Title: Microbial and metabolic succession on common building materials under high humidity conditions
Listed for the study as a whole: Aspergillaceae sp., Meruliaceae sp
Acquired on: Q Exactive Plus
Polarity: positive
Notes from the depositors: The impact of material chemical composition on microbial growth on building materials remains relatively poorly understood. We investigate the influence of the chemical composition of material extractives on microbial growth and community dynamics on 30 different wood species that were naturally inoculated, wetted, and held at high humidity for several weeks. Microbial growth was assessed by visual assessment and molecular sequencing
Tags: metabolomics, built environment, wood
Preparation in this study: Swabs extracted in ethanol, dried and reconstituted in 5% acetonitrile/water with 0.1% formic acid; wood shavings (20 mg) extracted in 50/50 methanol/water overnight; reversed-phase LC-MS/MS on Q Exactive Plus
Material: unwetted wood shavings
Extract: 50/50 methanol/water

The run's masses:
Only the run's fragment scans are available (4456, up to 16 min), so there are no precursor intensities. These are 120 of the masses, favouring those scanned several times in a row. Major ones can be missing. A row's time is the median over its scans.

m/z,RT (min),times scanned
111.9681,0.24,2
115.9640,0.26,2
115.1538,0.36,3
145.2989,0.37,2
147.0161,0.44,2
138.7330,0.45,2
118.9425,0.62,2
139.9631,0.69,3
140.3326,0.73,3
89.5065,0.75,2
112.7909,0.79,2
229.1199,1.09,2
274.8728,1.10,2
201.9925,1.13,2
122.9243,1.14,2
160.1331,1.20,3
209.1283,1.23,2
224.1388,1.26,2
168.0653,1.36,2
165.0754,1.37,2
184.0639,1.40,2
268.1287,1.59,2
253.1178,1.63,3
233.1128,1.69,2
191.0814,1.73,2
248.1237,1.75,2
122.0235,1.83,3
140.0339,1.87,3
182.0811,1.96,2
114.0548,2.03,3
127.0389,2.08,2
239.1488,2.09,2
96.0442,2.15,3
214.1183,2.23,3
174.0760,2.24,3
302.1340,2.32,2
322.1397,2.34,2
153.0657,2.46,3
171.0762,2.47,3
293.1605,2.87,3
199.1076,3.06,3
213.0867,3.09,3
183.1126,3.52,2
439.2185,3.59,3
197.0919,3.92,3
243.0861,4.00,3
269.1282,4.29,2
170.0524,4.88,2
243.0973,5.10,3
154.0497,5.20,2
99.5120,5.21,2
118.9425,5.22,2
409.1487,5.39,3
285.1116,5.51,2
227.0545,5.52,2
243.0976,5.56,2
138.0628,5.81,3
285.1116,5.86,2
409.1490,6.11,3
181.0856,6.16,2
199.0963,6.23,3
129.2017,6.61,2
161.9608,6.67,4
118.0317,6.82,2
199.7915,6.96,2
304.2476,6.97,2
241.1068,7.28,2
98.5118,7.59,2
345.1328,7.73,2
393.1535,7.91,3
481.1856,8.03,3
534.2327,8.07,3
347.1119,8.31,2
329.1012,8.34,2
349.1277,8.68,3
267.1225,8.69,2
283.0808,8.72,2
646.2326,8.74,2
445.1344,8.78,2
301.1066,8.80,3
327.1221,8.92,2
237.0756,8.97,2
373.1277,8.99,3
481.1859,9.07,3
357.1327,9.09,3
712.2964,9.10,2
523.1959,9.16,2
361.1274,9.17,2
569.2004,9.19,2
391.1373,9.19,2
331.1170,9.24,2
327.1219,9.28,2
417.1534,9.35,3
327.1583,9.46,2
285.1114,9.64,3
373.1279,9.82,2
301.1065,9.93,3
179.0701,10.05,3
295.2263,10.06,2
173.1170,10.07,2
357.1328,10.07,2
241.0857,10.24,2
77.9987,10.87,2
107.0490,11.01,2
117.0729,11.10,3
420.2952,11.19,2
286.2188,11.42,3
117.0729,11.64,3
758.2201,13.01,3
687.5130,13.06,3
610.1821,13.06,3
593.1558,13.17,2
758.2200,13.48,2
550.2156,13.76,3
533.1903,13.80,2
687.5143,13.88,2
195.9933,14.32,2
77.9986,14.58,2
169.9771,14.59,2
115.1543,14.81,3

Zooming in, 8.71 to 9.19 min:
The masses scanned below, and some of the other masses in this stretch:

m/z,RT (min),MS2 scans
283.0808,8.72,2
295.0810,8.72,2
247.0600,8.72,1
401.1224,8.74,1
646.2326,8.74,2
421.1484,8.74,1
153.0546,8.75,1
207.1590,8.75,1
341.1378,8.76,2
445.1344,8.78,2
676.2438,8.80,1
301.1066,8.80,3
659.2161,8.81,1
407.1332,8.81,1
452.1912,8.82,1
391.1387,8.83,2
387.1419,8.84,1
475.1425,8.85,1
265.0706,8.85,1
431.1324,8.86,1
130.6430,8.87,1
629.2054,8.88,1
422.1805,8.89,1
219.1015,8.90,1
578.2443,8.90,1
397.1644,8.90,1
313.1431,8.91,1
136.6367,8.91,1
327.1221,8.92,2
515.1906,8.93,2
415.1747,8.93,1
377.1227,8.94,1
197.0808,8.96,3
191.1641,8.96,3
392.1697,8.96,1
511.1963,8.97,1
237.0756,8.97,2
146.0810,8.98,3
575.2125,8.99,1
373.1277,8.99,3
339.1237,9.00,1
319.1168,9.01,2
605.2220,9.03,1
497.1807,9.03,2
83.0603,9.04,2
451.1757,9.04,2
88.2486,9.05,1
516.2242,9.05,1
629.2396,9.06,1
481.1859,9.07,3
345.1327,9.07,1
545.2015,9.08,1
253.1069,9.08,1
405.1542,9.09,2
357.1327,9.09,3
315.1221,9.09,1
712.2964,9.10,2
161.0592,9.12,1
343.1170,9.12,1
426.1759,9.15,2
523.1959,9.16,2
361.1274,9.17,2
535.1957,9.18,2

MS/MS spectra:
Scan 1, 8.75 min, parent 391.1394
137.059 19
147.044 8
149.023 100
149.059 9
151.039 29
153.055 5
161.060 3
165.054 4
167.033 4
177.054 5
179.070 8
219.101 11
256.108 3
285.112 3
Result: Likely formula C20H22O8 ([M+H]+, ion C20H23O8+). Confidence 0.95.
Peaks:
  137.059: C8H9O2+
  147.044: C9H7O2+
  149.023: C8H5O3+
  149.059: C9H9O2+
  151.039: C8H7O3+
  153.055: C8H9O3+
  177.054: C10H9O3+
  179.070: C10H11O3+
  219.101: C13H15O3+

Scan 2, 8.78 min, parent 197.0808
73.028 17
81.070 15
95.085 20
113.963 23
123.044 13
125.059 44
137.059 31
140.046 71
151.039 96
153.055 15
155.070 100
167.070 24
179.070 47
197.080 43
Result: Likely formula C10H12O4 ([M+H]+, ion C10H13O4+). Confidence 0.81.
Peaks:
  73.028: C3H5O2+
  81.070: C6H9+
  95.085: C7H11+
  123.044: C7H7O2+
  125.059: C7H9O2+
  137.059: C8H9O2+
  140.046: C7H8O3+•
  151.039: C8H7O3+
  153.055: C8H9O3+
  155.070: C8H11O3+
  167.070: C9H11O3+
  179.070: C10H11O3+
  197.080: C10H13O4+ precursor

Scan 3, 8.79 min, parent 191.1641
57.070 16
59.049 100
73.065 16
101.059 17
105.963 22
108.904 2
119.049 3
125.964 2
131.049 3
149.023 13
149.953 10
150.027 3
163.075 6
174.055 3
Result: Likely formula C10H22O3 ([M+H]+, ion C10H23O3+). Confidence 0.92. Likely class: Organooxygen compounds.
Ranked candidates for C10H22O3 [M+H]+:
  1-(1-butoxypropan-2-yloxy)propan-2-ol, CCCCOCC(C)OCC(C)O: 0.20
  2-(2-butoxypropoxy)propan-1-ol, CCCCOC(C)COC(C)CO: 0.04
  something else: 0.76
Peaks:
  57.070: C4H9+
  59.049: C3H7O+
  73.065: C4H9O+
  101.059: C5H9O2+

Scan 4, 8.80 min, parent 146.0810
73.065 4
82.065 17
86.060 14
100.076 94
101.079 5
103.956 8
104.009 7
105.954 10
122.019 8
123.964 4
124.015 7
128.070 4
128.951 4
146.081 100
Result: Likely formula C6H11NO3 ([M+H]+, ion C6H12NO3+). Confidence 0.97. Likely class: Carboxylic acids and derivatives.
Ranked candidates for C6H11NO3 [M+H]+:
  CN1CC(O)CC1C(=O)O: 0.07
  O=C(O)C1CCC(O)CN1: 0.06
  something else: 0.87
Peaks:
  82.065: C5H8N+
  86.060: C4H8NO+
  100.076: C5H10NO+
  128.070: C6H10NO2+
  146.081: C6H12NO3+ precursor

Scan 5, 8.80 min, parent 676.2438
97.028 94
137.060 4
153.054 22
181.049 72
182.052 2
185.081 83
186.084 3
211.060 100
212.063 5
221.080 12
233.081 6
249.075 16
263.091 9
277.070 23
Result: Likely formula C29H38O17 ([M+NH4]+, ion C29H42NO17+). Confidence 0.97. Likely class: Tannins.
Ranked candidates for C29H38O17 [M+NH4]+:
  5''-O-Syringoylkelampayoside A, COc1cc(C(=O)OCC2(O)COC(OCC3OC(Oc4cc(OC)c(OC)c(OC)c4)C(O)C(O)C3O)C2O)cc(OC)c1O: 0.12
  COc1cc(C(=O)OCC2(O)COC(OCC3OC(Oc4c(OC)cc(CO)cc4OC)C(O)C(O)C3O)C2O)cc(OC)c1O: 0.09
  Albibrissinoside A, COc1cc(C(=O)OCC2(O)COC(OC3C(Oc4cc(OC)c(OC)c(OC)c4)OC(CO)C(O)C3O)C2O)cc(OC)c1O: 0.04
  COc1cc(C(=O)OCC2(O)COC(OC3C(CO)OC(Oc4cc(OC)c(OC)c(OC)c4)C(O)C3O)C2O)cc(OC)c1O: 0.03
  something else: 0.72
Peaks:
  97.028: C5H5O2+
  153.054: C8H9O3+
  181.049: C9H9O4+
  185.081: C9H13O4+
  211.060: C10H11O5+
  221.080: C12H13O4+
  233.081: C13H13O4+
  249.075: C13H13O5+
  263.091: C14H15O5+
  277.070: C14H13O6+

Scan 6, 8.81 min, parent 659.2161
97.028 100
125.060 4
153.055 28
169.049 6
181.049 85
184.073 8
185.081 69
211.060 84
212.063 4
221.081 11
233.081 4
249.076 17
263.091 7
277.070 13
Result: Elutes with scan 5, and the two masses fit one molecule, C29H38O17, as [M+NH4]+ there and [M+H]+ here. That would make the ion C29H39O17+.
Peaks:
  97.028: C5H5O2+
  125.060: C7H9O2+
  153.055: C8H9O3+
  169.049: C8H9O4+
  181.049: C9H9O4+
  185.081: C9H13O4+
  211.060: C10H11O5+
  221.081: C12H13O4+
  249.076: C13H13O5+
  263.091: C14H15O5+
  277.070: C14H13O6+

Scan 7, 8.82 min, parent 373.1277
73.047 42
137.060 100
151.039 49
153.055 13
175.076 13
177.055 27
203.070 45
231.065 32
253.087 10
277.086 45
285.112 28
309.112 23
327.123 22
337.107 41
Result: The ion is C20H21O7+. Confidence 0.99.
Peaks:
  137.060: C8H9O2+
  151.039: C8H7O3+
  153.055: C8H9O3+
  175.076: C11H11O2+
  177.055: C10H9O3+
  203.070: C12H11O3+
  231.065: C13H11O4+
  253.087: C16H13O3+
  277.086: C18H13O3+
  285.112: C17H17O4+
  309.112: C19H17O4+
  327.123: C19H19O5+
  337.107: C20H17O5+

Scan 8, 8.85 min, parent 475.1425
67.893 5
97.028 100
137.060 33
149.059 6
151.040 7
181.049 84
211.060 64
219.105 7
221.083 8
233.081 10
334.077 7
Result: Tentatively COc1cc(C(=O)OCC2(O)COC(OCC3OC(O)C(O)C(O)C3O)C2O)cc(OC)c1O or a related isomer (C20H28O14, [M+H-H2O]+). Confidence 0.52. Likely class: Tannins.
Ranked candidates for C20H28O14 [M+H-H2O]+:
  COc1cc(C(=O)OCC2(O)COC(OCC3OC(O)C(O)C(O)C3O)C2O)cc(OC)c1O: 0.37
  something else: 0.63
Peaks:
  97.028: C5H5O2+
  137.060: C8H9O2+
  149.059: C9H9O2+
  151.040: C8H7O3+
  181.049: C9H9O4+
  211.060: C10H11O5+
  233.081: C13H13O4+

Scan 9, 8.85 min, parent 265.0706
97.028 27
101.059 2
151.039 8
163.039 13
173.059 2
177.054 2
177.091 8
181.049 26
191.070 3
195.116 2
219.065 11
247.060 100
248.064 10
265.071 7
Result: The ion is C13H13O6+. Confidence 0.99.
Peaks:
  97.028: C5H5O2+
  151.039: C8H7O3+
  163.039: C9H7O3+
  177.091: C11H13O2+
  181.049: C9H9O4+
  219.065: C12H11O4+
  247.060: C13H11O5+
  265.071: C13H13O6+ precursor

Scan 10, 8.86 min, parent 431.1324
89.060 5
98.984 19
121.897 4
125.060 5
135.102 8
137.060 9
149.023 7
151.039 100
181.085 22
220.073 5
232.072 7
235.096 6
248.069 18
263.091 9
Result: Tentative composition C20H24NaO9+. This ion alone may not settle the call. Confidence 0.66.
Peaks:
  89.060: C4H9O2+
  125.060: C7H9O2+
  135.102: C6H15O3+
  137.060: C8H9O2+
  149.023: C8H5O3+
  151.039: C8H7O3+
  181.085: C10H13O3+
  235.096: C13H15O4+
  248.069: C13H12O5+•
  263.091: C14H15O5+

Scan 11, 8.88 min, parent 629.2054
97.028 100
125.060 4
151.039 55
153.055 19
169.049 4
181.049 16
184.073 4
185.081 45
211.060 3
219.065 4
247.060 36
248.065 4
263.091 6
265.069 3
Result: Tentatively COc1cc(C(=O)OCC2(O)COC(OCC3OC(Oc4cc(OC)c(OC)c(OC)c4)C(O)C(O)C3O)C2O)ccc1O or a related isomer (C28H36O16, [M+H]+). Confidence 0.51. Likely class: Tannins.
Ranked candidates for C28H36O16 [M+H]+:
  COc1cc(C(=O)OCC2(O)COC(OCC3OC(Oc4cc(OC)c(OC)c(OC)c4)C(O)C(O)C3O)C2O)ccc1O: 0.42
  COc1cc(C(=O)OCC2(O)COC(OC3C(Oc4cc(OC)c(OC)c(OC)c4)OC(CO)C(O)C3O)C2O)ccc1O: 0.23
  something else: 0.35
Peaks:
  97.028: C5H5O2+
  151.039: C8H7O3+
  153.055: C8H9O3+
  169.049: C8H9O4+
  181.049: C9H9O4+
  185.081: C9H13O4+
  247.060: C13H11O5+
  263.091: C14H15O5+

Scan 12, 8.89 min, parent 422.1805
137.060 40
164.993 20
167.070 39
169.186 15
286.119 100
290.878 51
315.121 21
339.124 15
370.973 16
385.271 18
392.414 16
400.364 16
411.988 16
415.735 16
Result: The ion is C21H28NO8+. This scan alone may not settle the call. Much of the strong signal is not assigned to this ion.

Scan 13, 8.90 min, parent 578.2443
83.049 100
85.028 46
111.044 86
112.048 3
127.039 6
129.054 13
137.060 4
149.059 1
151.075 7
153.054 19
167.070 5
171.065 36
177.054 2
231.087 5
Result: Likely formula C25H36O14 ([M+NH4]+, ion C25H40NO14+). Confidence 0.95. Likely class: Organooxygen compounds.
Peaks:
  83.049: C5H7O+
  85.028: C4H5O2+
  111.044: C6H7O2+
  127.039: C6H7O3+
  129.054: C6H9O3+
  137.060: C8H9O2+
  151.075: C9H11O2+
  153.054: C8H9O3+
  167.070: C9H11O3+
  171.065: C8H11O4+
  231.087: C10H15O6+

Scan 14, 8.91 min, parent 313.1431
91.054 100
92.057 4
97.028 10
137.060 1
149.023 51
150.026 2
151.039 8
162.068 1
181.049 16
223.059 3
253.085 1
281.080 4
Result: Benzyl butyl phthalate, CCCCOC(=O)c1ccccc1C(=O)OCc1ccccc1 or a close isomer (C19H20O4, [M+H]+). Confidence 0.95.
Ranked candidates for C19H20O4 [M+H]+:
  Benzyl butyl phthalate, CCCCOC(=O)c1ccccc1C(=O)OCc1ccccc1: 0.47
  something else: 0.53
Peaks:
  91.054: C7H7+
  97.028: C5H5O2+
  149.023: C8H5O3+
  151.039: C8H7O3+
  181.049: C9H9O4+

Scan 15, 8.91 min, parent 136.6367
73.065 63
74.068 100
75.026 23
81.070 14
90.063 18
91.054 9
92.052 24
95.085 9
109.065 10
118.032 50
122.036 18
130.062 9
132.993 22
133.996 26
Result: Unknown.

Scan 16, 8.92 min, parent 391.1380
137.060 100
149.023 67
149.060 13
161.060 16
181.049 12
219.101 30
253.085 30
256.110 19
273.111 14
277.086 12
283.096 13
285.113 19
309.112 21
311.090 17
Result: Likely formula C20H22O8 ([M+H]+, ion C20H23O8+). Confidence 0.95.
Peaks:
  137.060: C8H9O2+
  149.023: C8H5O3+
  149.060: C9H9O2+
  161.060: C10H9O2+
  181.049: C9H9O4+
  219.101: C13H15O3+
  253.085: C16H13O3+
  256.110: C16H16O3+•
  273.111: C16H17O4+
  277.086: C18H13O3+
  283.096: C17H15O4+
  285.113: C17H17O4+
  309.112: C19H17O4+
  311.090: C18H15O5+

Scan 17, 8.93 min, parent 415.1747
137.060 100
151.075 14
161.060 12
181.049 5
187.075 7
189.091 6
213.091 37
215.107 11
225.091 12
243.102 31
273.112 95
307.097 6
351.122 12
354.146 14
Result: The ion is C23H27O7+. Confidence 0.99.
Peaks:
  137.060: C8H9O2+
  151.075: C9H11O2+
  161.060: C10H9O2+
  181.049: C9H9O4+
  187.075: C12H11O2+
  189.091: C12H13O2+
  213.091: C14H13O2+
  215.107: C14H15O2+
  225.091: C15H13O2+
  243.102: C15H15O3+
  273.112: C16H17O4+
  351.122: C21H19O5+
  354.146: C21H22O5+•

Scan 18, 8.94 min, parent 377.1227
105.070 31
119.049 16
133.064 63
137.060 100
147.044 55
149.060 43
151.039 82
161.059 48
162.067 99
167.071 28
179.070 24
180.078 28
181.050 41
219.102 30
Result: Likely formula C19H20O8 ([M+H]+, ion C19H21O8+). Confidence 0.76.
Ranked candidates:
  COC(=O)c1cc(OC)c2c(c1)OC(c1ccc(O)c(OC)c1)C(CO)O2 as [M+H]+: 0.14
  COc1cc(C(O)C(CO)Oc2c(OC)cc(C(=O)O)cc2OC)ccc1O as [M+H-H2O]+: 0.04
  something else: 0.82
Peaks:
  105.070: C8H9+
  119.049: C8H7O+
  133.064: C9H9O+
  137.060: C8H9O2+
  147.044: C9H7O2+
  149.060: C9H9O2+
  151.039: C8H7O3+
  161.059: C10H9O2+
  162.067: C10H10O2+•
  167.071: C9H11O3+
  179.070: C10H11O3+
  180.078: C10H12O3+•
  181.050: C9H9O4+
  219.102: C13H15O3+

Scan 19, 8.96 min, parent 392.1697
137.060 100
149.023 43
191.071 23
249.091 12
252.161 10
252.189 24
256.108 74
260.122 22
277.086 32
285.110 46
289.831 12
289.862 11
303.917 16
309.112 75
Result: Likely formula C20H22O7 ([M+NH4]+, ion C20H26NO7+). Confidence 0.89.
Peaks:
  137.060: C8H9O2+
  149.023: C8H5O3+
  191.071: C11H11O3+
  249.091: C17H13O2+
  252.161: C14H22NO3+
  256.108: C16H16O3+•
  277.086: C18H13O3+
  285.110: C17H17O4+
  309.112: C19H17O4+

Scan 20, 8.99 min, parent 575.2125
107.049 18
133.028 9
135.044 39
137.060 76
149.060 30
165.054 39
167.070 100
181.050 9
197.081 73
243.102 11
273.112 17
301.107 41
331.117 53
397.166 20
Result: Likely formula C29H34O12 ([M+H]+, ion C29H35O12+). Confidence 0.91.
Peaks:
  107.049: C7H7O+
  133.028: C8H5O2+
  135.044: C8H7O2+
  137.060: C8H9O2+
  149.060: C9H9O2+
  165.054: C9H9O3+
  167.070: C9H11O3+
  181.050: C9H9O4+
  197.081: C10H13O4+
  243.102: C15H15O3+
  273.112: C16H17O4+
  301.107: C17H17O5+
  331.117: C18H19O6+
  397.166: C23H25O6+

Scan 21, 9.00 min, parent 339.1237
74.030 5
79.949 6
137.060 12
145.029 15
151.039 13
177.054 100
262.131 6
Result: The ion is C20H19O5+. May be an in-source fragment. Confidence 0.95.
Peaks:
  137.060: C8H9O2+
  145.029: C9H5O2+
  151.039: C8H7O3+
  177.054: C10H9O3+

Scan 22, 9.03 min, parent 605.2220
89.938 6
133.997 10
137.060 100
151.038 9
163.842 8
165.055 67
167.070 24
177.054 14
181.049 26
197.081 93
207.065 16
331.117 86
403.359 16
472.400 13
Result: Likely formula C30H36O13 ([M+H]+, ion C30H37O13+). Confidence 0.85.
Peaks:
  137.060: C8H9O2+
  151.038: C8H7O3+
  165.055: C9H9O3+
  167.070: C9H11O3+
  177.054: C10H9O3+
  181.049: C9H9O4+
  197.081: C10H13O4+
  207.065: C11H11O4+
  331.117: C18H19O6+

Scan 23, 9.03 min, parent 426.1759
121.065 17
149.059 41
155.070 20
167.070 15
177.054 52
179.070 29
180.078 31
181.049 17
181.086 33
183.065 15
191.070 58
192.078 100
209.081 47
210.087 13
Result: Likely formula C20H24O9 ([M+NH4]+, ion C20H28NO9+). Confidence 1.00.
Ranked candidates for C20H24O9 [M+NH4]+:
  COc1cc(C(O)C(CO)Oc2c(OC)cc(C=O)cc2OC)cc(OC)c1O (in silico): 0.17
  something else: 0.83
Peaks:
  121.065: C8H9O+
  149.059: C9H9O2+
  155.070: C8H11O3+
  167.070: C9H11O3+
  177.054: C10H9O3+
  179.070: C10H11O3+
  180.078: C10H12O3+•
  181.049: C9H9O4+
  181.086: C10H13O3+
  183.065: C9H11O4+
  191.070: C11H11O3+
  192.078: C11H12O3+•
  209.081: C11H13O4+

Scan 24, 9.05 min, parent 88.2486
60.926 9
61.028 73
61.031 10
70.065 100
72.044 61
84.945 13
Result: Not annotated.

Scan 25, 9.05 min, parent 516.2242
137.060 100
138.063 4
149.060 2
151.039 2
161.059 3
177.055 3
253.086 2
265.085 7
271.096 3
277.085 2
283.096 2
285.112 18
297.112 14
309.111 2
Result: Likely formula C27H30O9 ([M+NH4]+, ion C27H34NO9+). Confidence 0.94.
Ranked candidates for C27H30O9 [M+NH4]+:
  COc1cc(C(CO)C(O)c2cc(OC)c3c(c2)C(CO)C(c2ccc(O)c(OC)c2)O3)ccc1O: 0.45
  something else: 0.55
Peaks:
  137.060: C8H9O2+
  265.085: C17H13O3+
  285.112: C17H17O4+
  297.112: C18H17O4+

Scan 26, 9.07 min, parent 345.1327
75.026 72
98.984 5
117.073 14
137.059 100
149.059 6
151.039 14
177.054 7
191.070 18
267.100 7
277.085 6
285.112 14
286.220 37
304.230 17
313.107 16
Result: The ion is C19H21O6+. Confidence 0.99.
Peaks:
  137.059: C8H9O2+
  149.059: C9H9O2+
  151.039: C8H7O3+
  177.054: C10H9O3+
  191.070: C11H11O3+
  267.100: C17H15O3+
  277.085: C18H13O3+
  285.112: C17H17O4+
  313.107: C18H17O5+

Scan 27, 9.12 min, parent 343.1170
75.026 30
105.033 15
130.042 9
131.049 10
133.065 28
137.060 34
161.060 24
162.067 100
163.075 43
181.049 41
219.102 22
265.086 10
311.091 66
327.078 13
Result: The ion is C19H19O6+. Confidence 1.00.
Peaks:
  105.033: C7H5O+
  131.049: C9H7O+
  133.065: C9H9O+
  137.060: C8H9O2+
  161.060: C10H9O2+
  162.067: C10H10O2+•
  163.075: C10H11O2+
  181.049: C9H9O4+
  219.102: C13H15O3+
  265.086: C17H13O3+
  311.091: C18H15O5+

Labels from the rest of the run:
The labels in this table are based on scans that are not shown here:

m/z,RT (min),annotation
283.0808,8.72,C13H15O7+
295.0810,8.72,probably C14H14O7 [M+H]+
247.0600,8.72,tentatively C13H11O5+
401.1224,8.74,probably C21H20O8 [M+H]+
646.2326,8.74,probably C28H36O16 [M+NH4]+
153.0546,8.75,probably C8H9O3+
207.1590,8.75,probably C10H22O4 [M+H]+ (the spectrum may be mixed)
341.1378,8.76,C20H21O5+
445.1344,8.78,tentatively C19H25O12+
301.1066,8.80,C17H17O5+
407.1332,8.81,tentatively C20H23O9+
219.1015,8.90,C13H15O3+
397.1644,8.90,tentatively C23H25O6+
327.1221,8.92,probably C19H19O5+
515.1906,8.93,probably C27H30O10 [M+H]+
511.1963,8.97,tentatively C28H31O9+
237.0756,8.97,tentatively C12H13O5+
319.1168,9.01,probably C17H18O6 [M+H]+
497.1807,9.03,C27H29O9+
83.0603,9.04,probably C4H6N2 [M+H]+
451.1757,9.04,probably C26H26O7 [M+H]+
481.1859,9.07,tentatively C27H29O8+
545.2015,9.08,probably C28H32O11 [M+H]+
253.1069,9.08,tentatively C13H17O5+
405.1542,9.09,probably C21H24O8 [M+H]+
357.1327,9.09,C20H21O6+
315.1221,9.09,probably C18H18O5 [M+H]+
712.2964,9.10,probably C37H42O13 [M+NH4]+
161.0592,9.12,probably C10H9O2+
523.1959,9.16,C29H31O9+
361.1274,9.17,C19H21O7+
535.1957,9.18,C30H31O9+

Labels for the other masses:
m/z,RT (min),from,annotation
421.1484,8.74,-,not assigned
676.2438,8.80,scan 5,probably C29H38O17 [M+NH4]+
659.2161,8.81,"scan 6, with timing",probably [M+H]+ of the molecule that gives 676.2438 (C29H38O17)
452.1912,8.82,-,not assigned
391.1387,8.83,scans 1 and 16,probably C20H22O8 [M+H]+
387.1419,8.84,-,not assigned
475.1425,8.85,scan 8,"tentatively COc1cc(C(=O)OCC2(O)COC(OCC3OC(O)C(O)C(O)C3O)C2O)cc(OC)c1O or an isomer, C20H28O14 [M+H-H2O]+"
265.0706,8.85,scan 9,C13H13O6+
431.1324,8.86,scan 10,tentatively C20H24NaO9+
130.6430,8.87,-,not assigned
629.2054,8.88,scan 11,"tentatively COc1cc(C(=O)OCC2(O)COC(OCC3OC(Oc4cc(OC)c(OC)c(OC)c4)C(O)C(O)C3O)C2O)ccc1O or an isomer, C28H36O16 [M+H]+"
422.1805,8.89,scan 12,probably C21H28NO8+ (the spectrum may be mixed)
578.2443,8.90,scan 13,probably C25H36O14 [M+NH4]+
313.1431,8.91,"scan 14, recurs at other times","Benzyl butyl phthalate or an isomer, C19H20O4 [M+H]+, usually a lab contaminant (perhaps background, or a peak's tail)"
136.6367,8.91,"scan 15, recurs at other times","not assigned (perhaps background, or a peak's tail)"
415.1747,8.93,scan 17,C23H27O7+
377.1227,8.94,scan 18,probably C19H20O8 [M+H]+
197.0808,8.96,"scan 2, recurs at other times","probably C10H12O4 [M+H]+ (perhaps background, or a peak's tail)"
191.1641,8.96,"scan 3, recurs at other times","probably C10H22O3 [M+H]+ (perhaps background, or a peak's tail)"
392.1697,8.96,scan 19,probably C20H22O7 [M+NH4]+
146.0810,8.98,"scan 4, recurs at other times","probably C6H11NO3 [M+H]+ (perhaps background, or a peak's tail)"
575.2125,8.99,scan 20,probably C29H34O12 [M+H]+
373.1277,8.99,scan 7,C20H21O7+
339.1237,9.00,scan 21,C20H19O5+
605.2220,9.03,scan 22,probably C30H36O13 [M+H]+
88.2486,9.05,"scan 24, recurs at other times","not assigned (perhaps background, or a peak's tail)"
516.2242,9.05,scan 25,probably C27H30O9 [M+NH4]+
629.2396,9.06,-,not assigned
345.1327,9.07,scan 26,C19H21O6+
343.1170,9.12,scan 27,C19H19O6+
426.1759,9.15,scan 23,probably C20H24O9 [M+NH4]+

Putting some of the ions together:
- At 8.80 min, 2 masses probably come from one molecule, C29H38O17: 676.2438 [M+NH4]+ and 659.2161 [M+H]+.